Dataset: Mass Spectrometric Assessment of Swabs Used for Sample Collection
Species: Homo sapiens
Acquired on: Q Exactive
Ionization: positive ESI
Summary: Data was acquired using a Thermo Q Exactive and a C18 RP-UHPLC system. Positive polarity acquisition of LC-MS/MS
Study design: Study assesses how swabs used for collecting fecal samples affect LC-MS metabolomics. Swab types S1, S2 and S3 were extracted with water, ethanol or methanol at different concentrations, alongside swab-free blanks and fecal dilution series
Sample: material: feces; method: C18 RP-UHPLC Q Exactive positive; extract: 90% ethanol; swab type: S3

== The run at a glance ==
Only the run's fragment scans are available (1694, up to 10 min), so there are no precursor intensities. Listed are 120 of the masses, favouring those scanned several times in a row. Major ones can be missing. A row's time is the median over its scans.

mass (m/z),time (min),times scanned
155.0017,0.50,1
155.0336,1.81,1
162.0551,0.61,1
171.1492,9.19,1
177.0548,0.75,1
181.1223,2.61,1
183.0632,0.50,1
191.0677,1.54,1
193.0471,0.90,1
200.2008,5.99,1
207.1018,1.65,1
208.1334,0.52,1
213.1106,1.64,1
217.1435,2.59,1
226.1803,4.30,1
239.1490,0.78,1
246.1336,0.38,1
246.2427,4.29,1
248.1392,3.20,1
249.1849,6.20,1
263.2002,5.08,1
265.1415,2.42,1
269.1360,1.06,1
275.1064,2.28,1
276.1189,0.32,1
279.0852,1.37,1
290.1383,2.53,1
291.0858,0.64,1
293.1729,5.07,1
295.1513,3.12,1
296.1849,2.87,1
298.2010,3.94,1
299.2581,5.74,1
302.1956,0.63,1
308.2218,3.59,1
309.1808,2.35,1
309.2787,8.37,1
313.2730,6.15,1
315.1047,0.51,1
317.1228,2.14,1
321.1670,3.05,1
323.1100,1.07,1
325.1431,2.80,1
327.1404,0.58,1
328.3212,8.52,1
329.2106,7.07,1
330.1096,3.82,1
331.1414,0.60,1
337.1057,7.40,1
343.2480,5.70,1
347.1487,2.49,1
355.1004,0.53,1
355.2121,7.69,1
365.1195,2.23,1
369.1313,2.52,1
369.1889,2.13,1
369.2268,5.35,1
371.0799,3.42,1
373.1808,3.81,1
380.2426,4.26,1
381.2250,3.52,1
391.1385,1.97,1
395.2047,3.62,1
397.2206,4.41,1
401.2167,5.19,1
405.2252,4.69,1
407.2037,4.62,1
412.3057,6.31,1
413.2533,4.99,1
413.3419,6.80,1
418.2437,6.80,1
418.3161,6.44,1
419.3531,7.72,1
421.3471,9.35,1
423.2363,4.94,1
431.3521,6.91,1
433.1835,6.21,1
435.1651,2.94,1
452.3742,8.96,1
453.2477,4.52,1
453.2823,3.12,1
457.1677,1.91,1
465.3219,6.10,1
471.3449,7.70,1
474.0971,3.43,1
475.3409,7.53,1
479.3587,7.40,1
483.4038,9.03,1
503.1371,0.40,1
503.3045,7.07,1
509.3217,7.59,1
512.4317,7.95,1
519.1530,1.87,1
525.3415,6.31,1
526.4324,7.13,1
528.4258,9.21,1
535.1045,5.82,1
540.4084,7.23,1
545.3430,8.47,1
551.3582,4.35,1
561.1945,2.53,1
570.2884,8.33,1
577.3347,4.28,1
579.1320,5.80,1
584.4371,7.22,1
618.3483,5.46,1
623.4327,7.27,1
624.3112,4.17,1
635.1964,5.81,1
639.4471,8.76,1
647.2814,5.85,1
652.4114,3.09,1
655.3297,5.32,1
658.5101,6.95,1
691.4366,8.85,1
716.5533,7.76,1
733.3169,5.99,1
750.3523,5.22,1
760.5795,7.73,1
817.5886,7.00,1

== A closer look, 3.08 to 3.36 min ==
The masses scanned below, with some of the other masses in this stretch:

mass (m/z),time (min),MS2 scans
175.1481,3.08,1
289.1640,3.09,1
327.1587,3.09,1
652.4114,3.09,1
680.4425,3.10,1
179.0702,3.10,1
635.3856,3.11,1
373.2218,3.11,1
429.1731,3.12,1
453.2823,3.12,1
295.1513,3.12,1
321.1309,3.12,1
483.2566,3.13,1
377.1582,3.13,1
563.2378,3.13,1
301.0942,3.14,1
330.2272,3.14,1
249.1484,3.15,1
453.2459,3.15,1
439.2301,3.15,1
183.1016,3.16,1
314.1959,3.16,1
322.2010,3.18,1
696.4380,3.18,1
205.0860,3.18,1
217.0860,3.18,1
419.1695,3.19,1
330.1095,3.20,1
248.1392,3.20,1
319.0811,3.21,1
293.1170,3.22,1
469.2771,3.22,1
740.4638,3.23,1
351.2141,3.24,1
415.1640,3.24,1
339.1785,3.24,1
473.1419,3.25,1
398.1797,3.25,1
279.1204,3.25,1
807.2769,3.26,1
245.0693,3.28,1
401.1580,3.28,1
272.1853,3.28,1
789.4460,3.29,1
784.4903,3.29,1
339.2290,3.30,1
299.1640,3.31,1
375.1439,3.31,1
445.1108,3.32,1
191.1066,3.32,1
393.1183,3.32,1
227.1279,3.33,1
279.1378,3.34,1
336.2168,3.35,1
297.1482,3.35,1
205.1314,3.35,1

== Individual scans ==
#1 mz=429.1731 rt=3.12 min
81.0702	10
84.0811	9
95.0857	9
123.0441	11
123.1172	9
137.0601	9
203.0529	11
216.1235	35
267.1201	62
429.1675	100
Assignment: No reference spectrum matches. Formula: undetermined. Neutral losses: C6H10O5 to 267.1201. Low-mass fragments fit 123.1172 C9H15+, 123.0441 C7H7O2+, 95.0857 C7H11+, 84.0811 C5H10N+, 81.0702 C6H9+.

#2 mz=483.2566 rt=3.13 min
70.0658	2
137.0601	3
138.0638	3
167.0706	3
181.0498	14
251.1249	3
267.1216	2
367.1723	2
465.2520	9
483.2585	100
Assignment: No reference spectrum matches. Formula: undetermined. Low-mass fragments fit 70.0658 C4H8N+. Often a marker: 70.0658 (proline immonium); isomers are possible.

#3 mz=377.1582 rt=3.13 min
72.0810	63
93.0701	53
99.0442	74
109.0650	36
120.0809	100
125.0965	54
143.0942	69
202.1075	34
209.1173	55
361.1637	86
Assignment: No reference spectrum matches. Formula: undetermined. Low-mass fragments fit 120.0809 C8H10N+, 109.0650 C7H9O+, 99.0442 C5H7O2+, 93.0701 C7H9+, 72.0810 C4H10N+. Often a marker: 120.0809 (phenylalanine immonium); isomers are possible.

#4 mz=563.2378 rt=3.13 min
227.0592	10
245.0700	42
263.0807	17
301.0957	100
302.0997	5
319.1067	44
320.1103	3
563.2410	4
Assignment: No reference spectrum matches. Candidate ion formulas, none certain: C27H41NaO9P+, score 0.22.

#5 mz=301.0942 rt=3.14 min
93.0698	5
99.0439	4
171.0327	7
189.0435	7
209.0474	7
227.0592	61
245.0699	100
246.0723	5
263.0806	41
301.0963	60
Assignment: Likely metal adduct ion.

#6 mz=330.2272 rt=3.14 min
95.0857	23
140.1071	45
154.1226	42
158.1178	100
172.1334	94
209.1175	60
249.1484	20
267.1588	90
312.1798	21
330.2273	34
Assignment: Ion formula probably C17H32NO5+. This scan alone may not settle the call.
Annotated peaks:
- 95.0857: C7H11+
- 154.1226: C9H16NO+ (C8H16O4 lost)
- 158.1178: C8H16NO2+ (C9H16O3 lost)
- 172.1334: C9H18NO2+ (C8H14O3 lost)
- 249.1484: C15H21O3+
- 267.1588: C15H23O4+
- 330.2273: precursor

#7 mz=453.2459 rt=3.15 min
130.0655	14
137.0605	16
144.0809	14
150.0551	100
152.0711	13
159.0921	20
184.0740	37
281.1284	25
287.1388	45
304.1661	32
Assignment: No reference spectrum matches. Candidate ion formulas, none certain: C20H33N6O6+, score 0.13. Low-mass fragments fit 159.0921 C10H11N2+, 152.0711 C8H10NO2+, 144.0809 C10H10N+, 137.0605 C8H9O2+, 130.0655 C9H8N+. Often a marker: 159.0921 (tryptophan immonium); isomers are possible.

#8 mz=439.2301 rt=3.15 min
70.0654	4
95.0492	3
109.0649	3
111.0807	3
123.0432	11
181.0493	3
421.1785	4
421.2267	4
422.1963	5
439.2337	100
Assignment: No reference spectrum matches. Formula: undetermined. Low-mass fragments fit 111.0807 C7H11O+, 109.0649 C7H9O+, 95.0492 C6H7O+, 70.0654 C4H8N+. Often a marker: 70.0654 (proline immonium); isomers are possible.

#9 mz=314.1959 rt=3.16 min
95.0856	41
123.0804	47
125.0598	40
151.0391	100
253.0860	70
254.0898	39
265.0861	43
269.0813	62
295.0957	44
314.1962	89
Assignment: Ion formula probably C16H28NO5+.
Annotated peaks:
- 95.0856: C7H11+
- 123.0804: C8H11O+ (C8H17NO4 lost)
- 125.0598: C7H9O2+ (C9H19NO3 lost)
- 151.0391: C8H7O3+
- 314.1962: precursor

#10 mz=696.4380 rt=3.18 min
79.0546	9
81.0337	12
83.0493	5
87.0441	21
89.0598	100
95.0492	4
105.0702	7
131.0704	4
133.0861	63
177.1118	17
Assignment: Tentatively HO-PEG15-OH, OCCOCCOCCOCCOCCOCCOCCOCCOCCOCCOCCOCCOCCOCCOCCO (C30H62O16, [M+NH4]+).
Ranked candidates for C30H62O16 [M+NH4]+:
- 0.56 HO-PEG15-OH, OCCOCCOCCOCCOCCOCCOCCOCCOCCOCCOCCOCCOCCOCCOCCO
- 0.44 none of these
Annotated peaks:
- 79.0546: C6H7+
- 81.0337: C5H5O+
- 83.0493: C5H7O+
- 87.0441: C4H7O2+
- 89.0598: C4H9O2+
- 95.0492: C6H7O+
- 105.0702: C8H9+
- 133.0861: C6H13O3+
- 177.1118: C8H17O4+

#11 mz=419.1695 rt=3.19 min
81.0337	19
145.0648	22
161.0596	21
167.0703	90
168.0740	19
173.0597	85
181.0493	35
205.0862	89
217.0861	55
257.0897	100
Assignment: Ion formula C22H27O8+; adduct and structure open.
Annotated peaks:
- 81.0337: C5H5O+
- 145.0648: C10H9O+
- 161.0596: C10H9O2+
- 167.0703: C9H11O3+
- 173.0597: C11H9O2+
- 181.0493: C9H9O4+
- 205.0862: C12H13O3+
- 217.0861: C13H13O3+

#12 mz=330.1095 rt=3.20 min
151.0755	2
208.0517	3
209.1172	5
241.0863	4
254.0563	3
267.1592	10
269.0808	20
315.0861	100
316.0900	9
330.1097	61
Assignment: Likely metal adduct ion.

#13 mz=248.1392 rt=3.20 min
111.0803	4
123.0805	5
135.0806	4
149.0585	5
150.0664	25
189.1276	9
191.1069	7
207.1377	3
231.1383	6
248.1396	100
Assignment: Tentatively 3,N4-4-Oxo-(2E)-nonenal-cytosine, CCCCCC(=O)Cc1cnc2cc[nH]c(=O)n12 (C13H17N3O2, [M+H]+).
Ranked candidates for C13H17N3O2 [M+H]+:
- 0.52 3,N4-4-Oxo-(2E)-nonenal-cytosine, CCCCCC(=O)Cc1cnc2cc[nH]c(=O)n12
- 0.04 2-ethyl-N-(2-oxo-1,3-dihydrobenzimidazol-5-yl)butanamide, CCC(CC)C(=O)Nc1ccc2[nH]c(=O)[nH]c2c1
- 0.44 none of these
Annotated peaks:
- 111.0803: C7H11O+ (C6H7N3O lost)
- 123.0805: C8H11O+ (C5H7N3O lost)
- 135.0806: C9H11O+ (C4H7N3O lost)
- 149.0585: C7H7N3O+•
- 150.0664: C7H8N3O+ (C6H10O lost)
- 191.1069: C12H15O2+ (CH3N3 lost)
- 207.1377: C11H17N3O+•
- 248.1396: precursor

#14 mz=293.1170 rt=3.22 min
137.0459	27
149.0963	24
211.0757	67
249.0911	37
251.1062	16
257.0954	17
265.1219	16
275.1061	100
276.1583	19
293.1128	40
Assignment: Ion formula C19H17O3+; adduct and structure open.
Annotated peaks:
- 211.0757: C14H11O2+ (C5H6O lost)
- 249.0911: C17H13O2+ (C2H4O lost)
- 251.1062: C17H15O2+ (C2H2O lost)
- 257.0954: C19H13O+ (2 H2O lost)
- 265.1219: C18H17O2+ (CO lost)
- 275.1061: C19H15O2+ (H2O lost)

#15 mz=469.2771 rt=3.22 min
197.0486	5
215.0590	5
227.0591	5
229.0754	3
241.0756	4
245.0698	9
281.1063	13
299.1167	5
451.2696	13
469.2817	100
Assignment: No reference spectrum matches. Formula: undetermined.

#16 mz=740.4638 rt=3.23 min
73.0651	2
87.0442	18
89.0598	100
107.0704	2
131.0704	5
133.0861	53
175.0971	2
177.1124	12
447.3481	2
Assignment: [M+NH4]+ of C32H66O17, probably HO-PEG16-OH, OCCOCCOCCOCCOCCOCCOCCOCCOCCOCCOCCOCCOCCOCCOCCOCCO. Class: Organooxygen compounds.
Ranked candidates for C32H66O17 [M+NH4]+:
- 0.84 HO-PEG16-OH, OCCOCCOCCOCCOCCOCCOCCOCCOCCOCCOCCOCCOCCOCCOCCOCCO
- 0.16 none of these
Annotated peaks:
- 87.0442: C4H7O2+
- 89.0598: C4H9O2+
- 131.0704: C6H11O3+
- 133.0861: C6H13O3+
- 177.1124: C8H17O4+

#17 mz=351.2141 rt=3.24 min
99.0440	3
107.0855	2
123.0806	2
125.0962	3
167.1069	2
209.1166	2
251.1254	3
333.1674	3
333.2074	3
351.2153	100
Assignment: Ion formula C20H31O5+; adduct and structure open.
Annotated peaks:
- 99.0440: C5H7O2+
- 107.0855: C8H11+
- 123.0806: C8H11O+
- 167.1069: C10H15O2+ (C10H16O3 lost)
- 209.1166: C12H17O3+ (C8H14O2 lost)
- 333.2074: C20H29O4+ (H2O lost)
- 351.2153: precursor

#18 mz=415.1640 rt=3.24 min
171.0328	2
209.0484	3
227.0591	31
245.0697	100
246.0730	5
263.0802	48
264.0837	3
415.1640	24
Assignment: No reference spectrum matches. Candidate ion formulas, none certain: C17H27N4O6S+, score 0.12.

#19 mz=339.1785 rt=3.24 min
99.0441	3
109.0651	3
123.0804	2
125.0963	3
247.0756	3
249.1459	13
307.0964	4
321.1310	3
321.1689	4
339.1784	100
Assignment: Ion formula probably C16H28NaO6+. This scan alone may not settle the call.
Annotated peaks:
- 99.0441: C5H7O2+
- 109.0651: C7H9O+
- 123.0804: C8H11O+
- 249.1459: C13H22NaO3+ (C3H6O3 lost)
- 321.1689: C16H26NaO5+ (H2O lost)
- 339.1784: precursor

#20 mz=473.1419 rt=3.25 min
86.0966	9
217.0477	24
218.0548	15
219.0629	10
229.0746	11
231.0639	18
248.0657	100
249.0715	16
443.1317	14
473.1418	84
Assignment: Ion formula C22H26NaO10+; adduct and structure open. Class: Organooxygen compounds.
Annotated peaks:
- 217.0477: C10H10NaO4+
- 218.0548: C10H11NaO4+•
- 219.0629: C10H12NaO4+
- 231.0639: C11H12NaO4+
- 248.0657: C11H13NaO5+•
- 443.1317: C21H24NaO9+ (CH2O lost)
- 473.1418: precursor

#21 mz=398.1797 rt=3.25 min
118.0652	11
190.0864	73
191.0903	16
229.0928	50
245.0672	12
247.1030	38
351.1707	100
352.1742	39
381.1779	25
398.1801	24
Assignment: Ion formula probably C22H25N2O5+. The selected precursor is its M+1 isotope peak.

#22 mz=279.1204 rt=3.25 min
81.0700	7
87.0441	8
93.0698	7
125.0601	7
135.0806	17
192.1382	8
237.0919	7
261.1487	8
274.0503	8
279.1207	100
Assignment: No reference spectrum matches. Formula: undetermined. Low-mass fragments fit 135.0806 C9H11O+, 125.0601 C7H9O2+, 93.0698 C7H9+, 87.0441 C4H7O2+, 81.0700 C6H9+.

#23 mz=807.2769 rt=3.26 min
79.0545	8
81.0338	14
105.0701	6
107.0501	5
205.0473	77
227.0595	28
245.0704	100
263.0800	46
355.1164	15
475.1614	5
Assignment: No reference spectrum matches. Formula: undetermined. Low-mass fragments fit 105.0701 C8H9+, 81.0338 C5H5O+, 79.0545 C6H7+.

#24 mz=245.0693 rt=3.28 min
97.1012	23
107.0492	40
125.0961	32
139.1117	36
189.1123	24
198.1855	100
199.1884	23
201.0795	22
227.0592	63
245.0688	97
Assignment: Likely metal adduct ion. This scan alone may not settle the call.

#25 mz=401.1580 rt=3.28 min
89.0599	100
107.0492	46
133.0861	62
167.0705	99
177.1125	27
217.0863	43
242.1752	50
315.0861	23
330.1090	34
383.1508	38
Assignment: Probably not a sample metabolite as such: calcium adduct ion, CaC16H29N2O7+.

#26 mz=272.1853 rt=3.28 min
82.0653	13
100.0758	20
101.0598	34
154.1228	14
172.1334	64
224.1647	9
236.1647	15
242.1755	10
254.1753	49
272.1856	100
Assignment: Ion formula C14H26NO4+; adduct and structure open.
Annotated peaks:
- 82.0653: C5H8N+ (C9H18O4 lost)
- 100.0758: C5H10NO+ (C9H16O3 lost)
- 101.0598: C5H9O2+ (C9H17NO2 lost)
- 154.1228: C9H16NO+ (C5H10O3 lost)
- 172.1334: C9H18NO2+ (C5H8O2 lost)
- 224.1647: C13H22NO2+ (CH4O2 lost)
- 236.1647: C14H22NO2+ (2 H2O lost)
- 242.1755: C13H24NO3+ (CH2O lost)
- 254.1753: C14H24NO3+ (H2O lost)
- 272.1856: precursor

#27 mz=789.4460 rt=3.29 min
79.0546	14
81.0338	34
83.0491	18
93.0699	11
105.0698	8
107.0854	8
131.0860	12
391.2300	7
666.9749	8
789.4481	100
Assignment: [M+Na]+ of C34H70O18, probably HO-PEG17-OH, OCCOCCOCCOCCOCCOCCOCCOCCOCCOCCOCCOCCOCCOCCOCCOCCOCCO. This ion alone may not settle the call.
Annotated peaks:
- 79.0546: C6H7+
- 81.0338: C5H5O+
- 83.0491: C5H7O+
- 93.0699: C7H9+
- 105.0698: C8H9+
- 107.0854: C8H11+
- 131.0860: C10H11+
- 391.2300: C17H36NaO8+
- 789.4481: precursor

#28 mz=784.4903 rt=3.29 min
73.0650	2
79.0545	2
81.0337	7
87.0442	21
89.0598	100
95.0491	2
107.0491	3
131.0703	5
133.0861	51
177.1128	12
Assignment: Appears at about the same time as scan 27, and the two masses fit one molecule, C34H70O18, as [M+Na]+ there and [M+NH4]+ here. [M+NH4]+ of C34H70O18, probably HO-PEG17-OH, OCCOCCOCCOCCOCCOCCOCCOCCOCCOCCOCCOCCOCCOCCOCCOCCOCCO. Class: Organooxygen compounds.
Ranked candidates for C34H70O18 [M+NH4]+:
- 0.86 HO-PEG17-OH, OCCOCCOCCOCCOCCOCCOCCOCCOCCOCCOCCOCCOCCOCCOCCOCCOCCO
- 0.14 none of these
Annotated peaks:
- 81.0337: C5H5O+
- 87.0442: C4H7O2+
- 89.0598: C4H9O2+
- 131.0703: C6H11O3+
- 133.0861: C6H13O3+
- 177.1128: C8H17O4+

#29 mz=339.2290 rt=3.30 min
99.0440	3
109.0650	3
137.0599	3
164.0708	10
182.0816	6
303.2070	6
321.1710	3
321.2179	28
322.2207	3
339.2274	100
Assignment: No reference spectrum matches. Candidate ion formulas, none certain: C18H31N2O4+, score 0.62. Top candidate: [M+H]+ of C18H30N2O4. Under C18H31N2O4+: fragment formulas: 321.2179 C18H29N2O3+, 303.2070 C18H27N2O2+, 182.0816 C9H12NO3+, 164.0708 C9H10NO2+, 137.0599 C8H9O2+, 109.0650 C7H9O+, 99.0440 C5H7O2+. Neutral losses: H2O to 321.2179.

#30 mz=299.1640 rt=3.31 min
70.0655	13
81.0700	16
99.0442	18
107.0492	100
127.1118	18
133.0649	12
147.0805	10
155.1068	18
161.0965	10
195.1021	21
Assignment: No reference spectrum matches. Formula: undetermined. Low-mass fragments fit 155.1068 C9H15O2+, 127.1118 C8H15O+, 107.0492 C7H7O+, 99.0442 C5H7O2+, 81.0700 C6H9+, 70.0655 C4H8N+.

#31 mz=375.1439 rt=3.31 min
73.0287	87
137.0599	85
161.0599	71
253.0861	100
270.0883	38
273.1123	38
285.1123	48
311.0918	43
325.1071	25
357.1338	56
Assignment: Ion formula C20H23O7+; adduct and structure open.
Annotated peaks:
- 73.0287: C3H5O2+
- 137.0599: C8H9O2+
- 161.0599: C10H9O2+
- 253.0861: C16H13O3+ (C4H10O4 lost)
- 270.0883: C16H14O4+•
- 273.1123: C16H17O4+ (C4H6O3 lost)
- 285.1123: C17H17O4+ (C3H6O3 lost)
- 311.0918: C18H15O5+
- 325.1071: C19H17O5+
- 357.1338: C20H21O6+ (H2O lost)

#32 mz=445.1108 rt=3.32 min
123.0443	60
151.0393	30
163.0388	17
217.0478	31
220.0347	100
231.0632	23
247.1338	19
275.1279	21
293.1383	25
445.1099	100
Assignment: Ion C20H22NaO10+, likely [M+Na]+ of C20H22O10; structure open.
Annotated peaks:
- 123.0443: C7H7O2+
- 151.0393: C8H7O3+
- 163.0388: C9H7O3+
- 217.0478: C10H10NaO4+
- 220.0347: C9H9NaO5+•
- 231.0632: C11H12NaO4+
- 247.1338: C15H19O3+ (C5H3NaO7 lost)
- 275.1279: C16H19O4+ (C4H3NaO6 lost)
- 293.1383: C16H21O5+ (C4HNaO5 lost)
- 445.1099: precursor

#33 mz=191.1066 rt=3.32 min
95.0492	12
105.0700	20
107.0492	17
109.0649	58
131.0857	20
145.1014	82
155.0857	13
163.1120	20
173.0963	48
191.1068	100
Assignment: Ion formula C12H15O2+; adduct and structure open.
Annotated peaks:
- 95.0492: C6H7O+ (C6H8O lost)
- 105.0700: C8H9+ (C4H6O2 lost)
- 107.0492: C7H7O+ (C5H8O lost)
- 109.0649: C7H9O+ (C5H6O lost)
- 131.0857: C10H11+ (C2H4O2 lost)
- 145.1014: C11H13+ (CH2O2 lost)
- 155.0857: C12H11+ (2 H2O lost)
- 163.1120: C11H15O+ (CO lost)
- 173.0963: C12H13O+ (H2O lost)
- 191.1068: precursor

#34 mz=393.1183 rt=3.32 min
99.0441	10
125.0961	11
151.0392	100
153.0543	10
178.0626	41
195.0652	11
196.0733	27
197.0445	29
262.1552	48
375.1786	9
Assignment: Ion C19H21O9+, likely [M+H]+ of C19H20O9; structure open.
Ranked candidates for C19H20O9 [M+H]+:
- 0.18 COc1cc(C(=O)C(CO)Oc2c(OC)cc(C(=O)O)cc2OC)ccc1O (in silico)
- 0.82 none of these
Annotated peaks:
- 99.0441: C5H7O2+
- 151.0392: C8H7O3+
- 153.0543: C8H9O3+
- 178.0626: C10H10O3+•
- 195.0652: C10H11O4+ (C9H10O5 lost)
- 196.0733: C10H12O4+•
- 197.0445: C9H9O5+ (C10H12O4 lost)

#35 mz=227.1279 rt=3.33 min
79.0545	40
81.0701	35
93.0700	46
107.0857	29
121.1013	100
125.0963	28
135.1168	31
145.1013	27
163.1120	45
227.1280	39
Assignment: Ion C12H19O4+, likely [M+H]+ of C12H18O4; structure open.
Annotated peaks:
- 79.0545: C6H7+ (C6H12O4 lost)
- 81.0701: C6H9+ (C6H10O4 lost)
- 93.0700: C7H9+ (C5H10O4 lost)
- 107.0857: C8H11+ (C4H8O4 lost)
- 135.1168: C10H15+ (C2H4O4 lost)
- 145.1013: C11H13+
- 163.1120: C11H15O+ (CH2O2 + H2O lost)
- 227.1280: precursor

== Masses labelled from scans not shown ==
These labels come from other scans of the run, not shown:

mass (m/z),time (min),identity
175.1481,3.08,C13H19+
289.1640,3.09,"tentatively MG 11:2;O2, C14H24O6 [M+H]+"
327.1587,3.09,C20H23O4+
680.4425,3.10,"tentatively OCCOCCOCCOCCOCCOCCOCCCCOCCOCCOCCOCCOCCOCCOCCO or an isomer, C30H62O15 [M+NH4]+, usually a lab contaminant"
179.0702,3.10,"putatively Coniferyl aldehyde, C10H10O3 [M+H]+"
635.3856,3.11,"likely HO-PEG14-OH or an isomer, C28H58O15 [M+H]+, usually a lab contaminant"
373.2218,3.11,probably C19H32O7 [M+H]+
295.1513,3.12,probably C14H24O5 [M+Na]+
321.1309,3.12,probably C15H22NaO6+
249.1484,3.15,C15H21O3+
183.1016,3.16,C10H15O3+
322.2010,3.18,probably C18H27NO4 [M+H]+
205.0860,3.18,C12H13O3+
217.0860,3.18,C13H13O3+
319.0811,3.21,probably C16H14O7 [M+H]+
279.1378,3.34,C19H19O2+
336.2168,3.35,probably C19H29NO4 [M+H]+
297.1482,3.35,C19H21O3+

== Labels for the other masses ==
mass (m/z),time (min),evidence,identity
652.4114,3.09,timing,"probably [M+NH4]+ of the molecule that gives 635.3856 (likely HO-PEG14-OH or an isomer), usually a lab contaminant"
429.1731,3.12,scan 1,unknown
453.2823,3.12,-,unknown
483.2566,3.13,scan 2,unknown
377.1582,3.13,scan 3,unknown
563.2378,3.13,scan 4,unknown
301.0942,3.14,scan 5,probably a metal adduct ion
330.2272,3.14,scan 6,tentatively C17H32NO5+
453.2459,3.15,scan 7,unknown
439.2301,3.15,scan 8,unknown
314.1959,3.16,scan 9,tentatively C16H28NO5+
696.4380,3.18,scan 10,"tentatively HO-PEG15-OH, C30H62O16 [M+NH4]+, usually a lab contaminant"
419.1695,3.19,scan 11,C22H27O8+
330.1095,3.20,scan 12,probably a metal adduct ion
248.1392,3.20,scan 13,"tentatively 3,N4-4-Oxo-(2E)-nonenal-cytosine, C13H17N3O2 [M+H]+"
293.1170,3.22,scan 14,C19H17O3+
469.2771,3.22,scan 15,unknown
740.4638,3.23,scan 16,"likely HO-PEG16-OH, C32H66O17 [M+NH4]+, usually a lab contaminant"
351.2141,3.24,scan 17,C20H31O5+
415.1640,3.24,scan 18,unknown
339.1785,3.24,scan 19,tentatively C16H28NaO6+
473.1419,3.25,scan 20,C22H26NaO10+
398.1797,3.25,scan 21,perhaps an isotope peak of C22H25N2O5+
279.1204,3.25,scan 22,unknown
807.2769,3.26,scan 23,unknown
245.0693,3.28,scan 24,probably a metal adduct ion
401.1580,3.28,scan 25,probably a calcium adduct ion
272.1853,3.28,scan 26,C14H26NO4+
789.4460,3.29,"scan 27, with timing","probably [M+Na]+ of the molecule that gives 784.4903 (likely HO-PEG17-OH), usually a lab contaminant"
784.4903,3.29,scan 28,"likely HO-PEG17-OH, C34H70O18 [M+NH4]+, usually a lab contaminant"
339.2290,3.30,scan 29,unknown
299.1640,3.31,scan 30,unknown
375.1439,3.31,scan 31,C20H23O7+
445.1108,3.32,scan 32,probably C20H22O10 [M+Na]+
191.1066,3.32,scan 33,C12H15O2+
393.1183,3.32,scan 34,probably C19H20O9 [M+H]+
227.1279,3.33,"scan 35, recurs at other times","probably C12H18O4 [M+H]+ (perhaps background, or a peak's tail)"
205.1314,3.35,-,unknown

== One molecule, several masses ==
- At 3.11 min, 2 masses probably come from one molecule, likely HO-PEG14-OH or an isomer (C28H58O15), usually a lab contaminant: 635.3856 [M+H]+ and 652.4114 [M+NH4]+.
- At 3.29 min, 2 masses probably come from one molecule, likely HO-PEG17-OH (C34H70O18), usually a lab contaminant: 784.4903 [M+NH4]+ and 789.4460 [M+Na]+.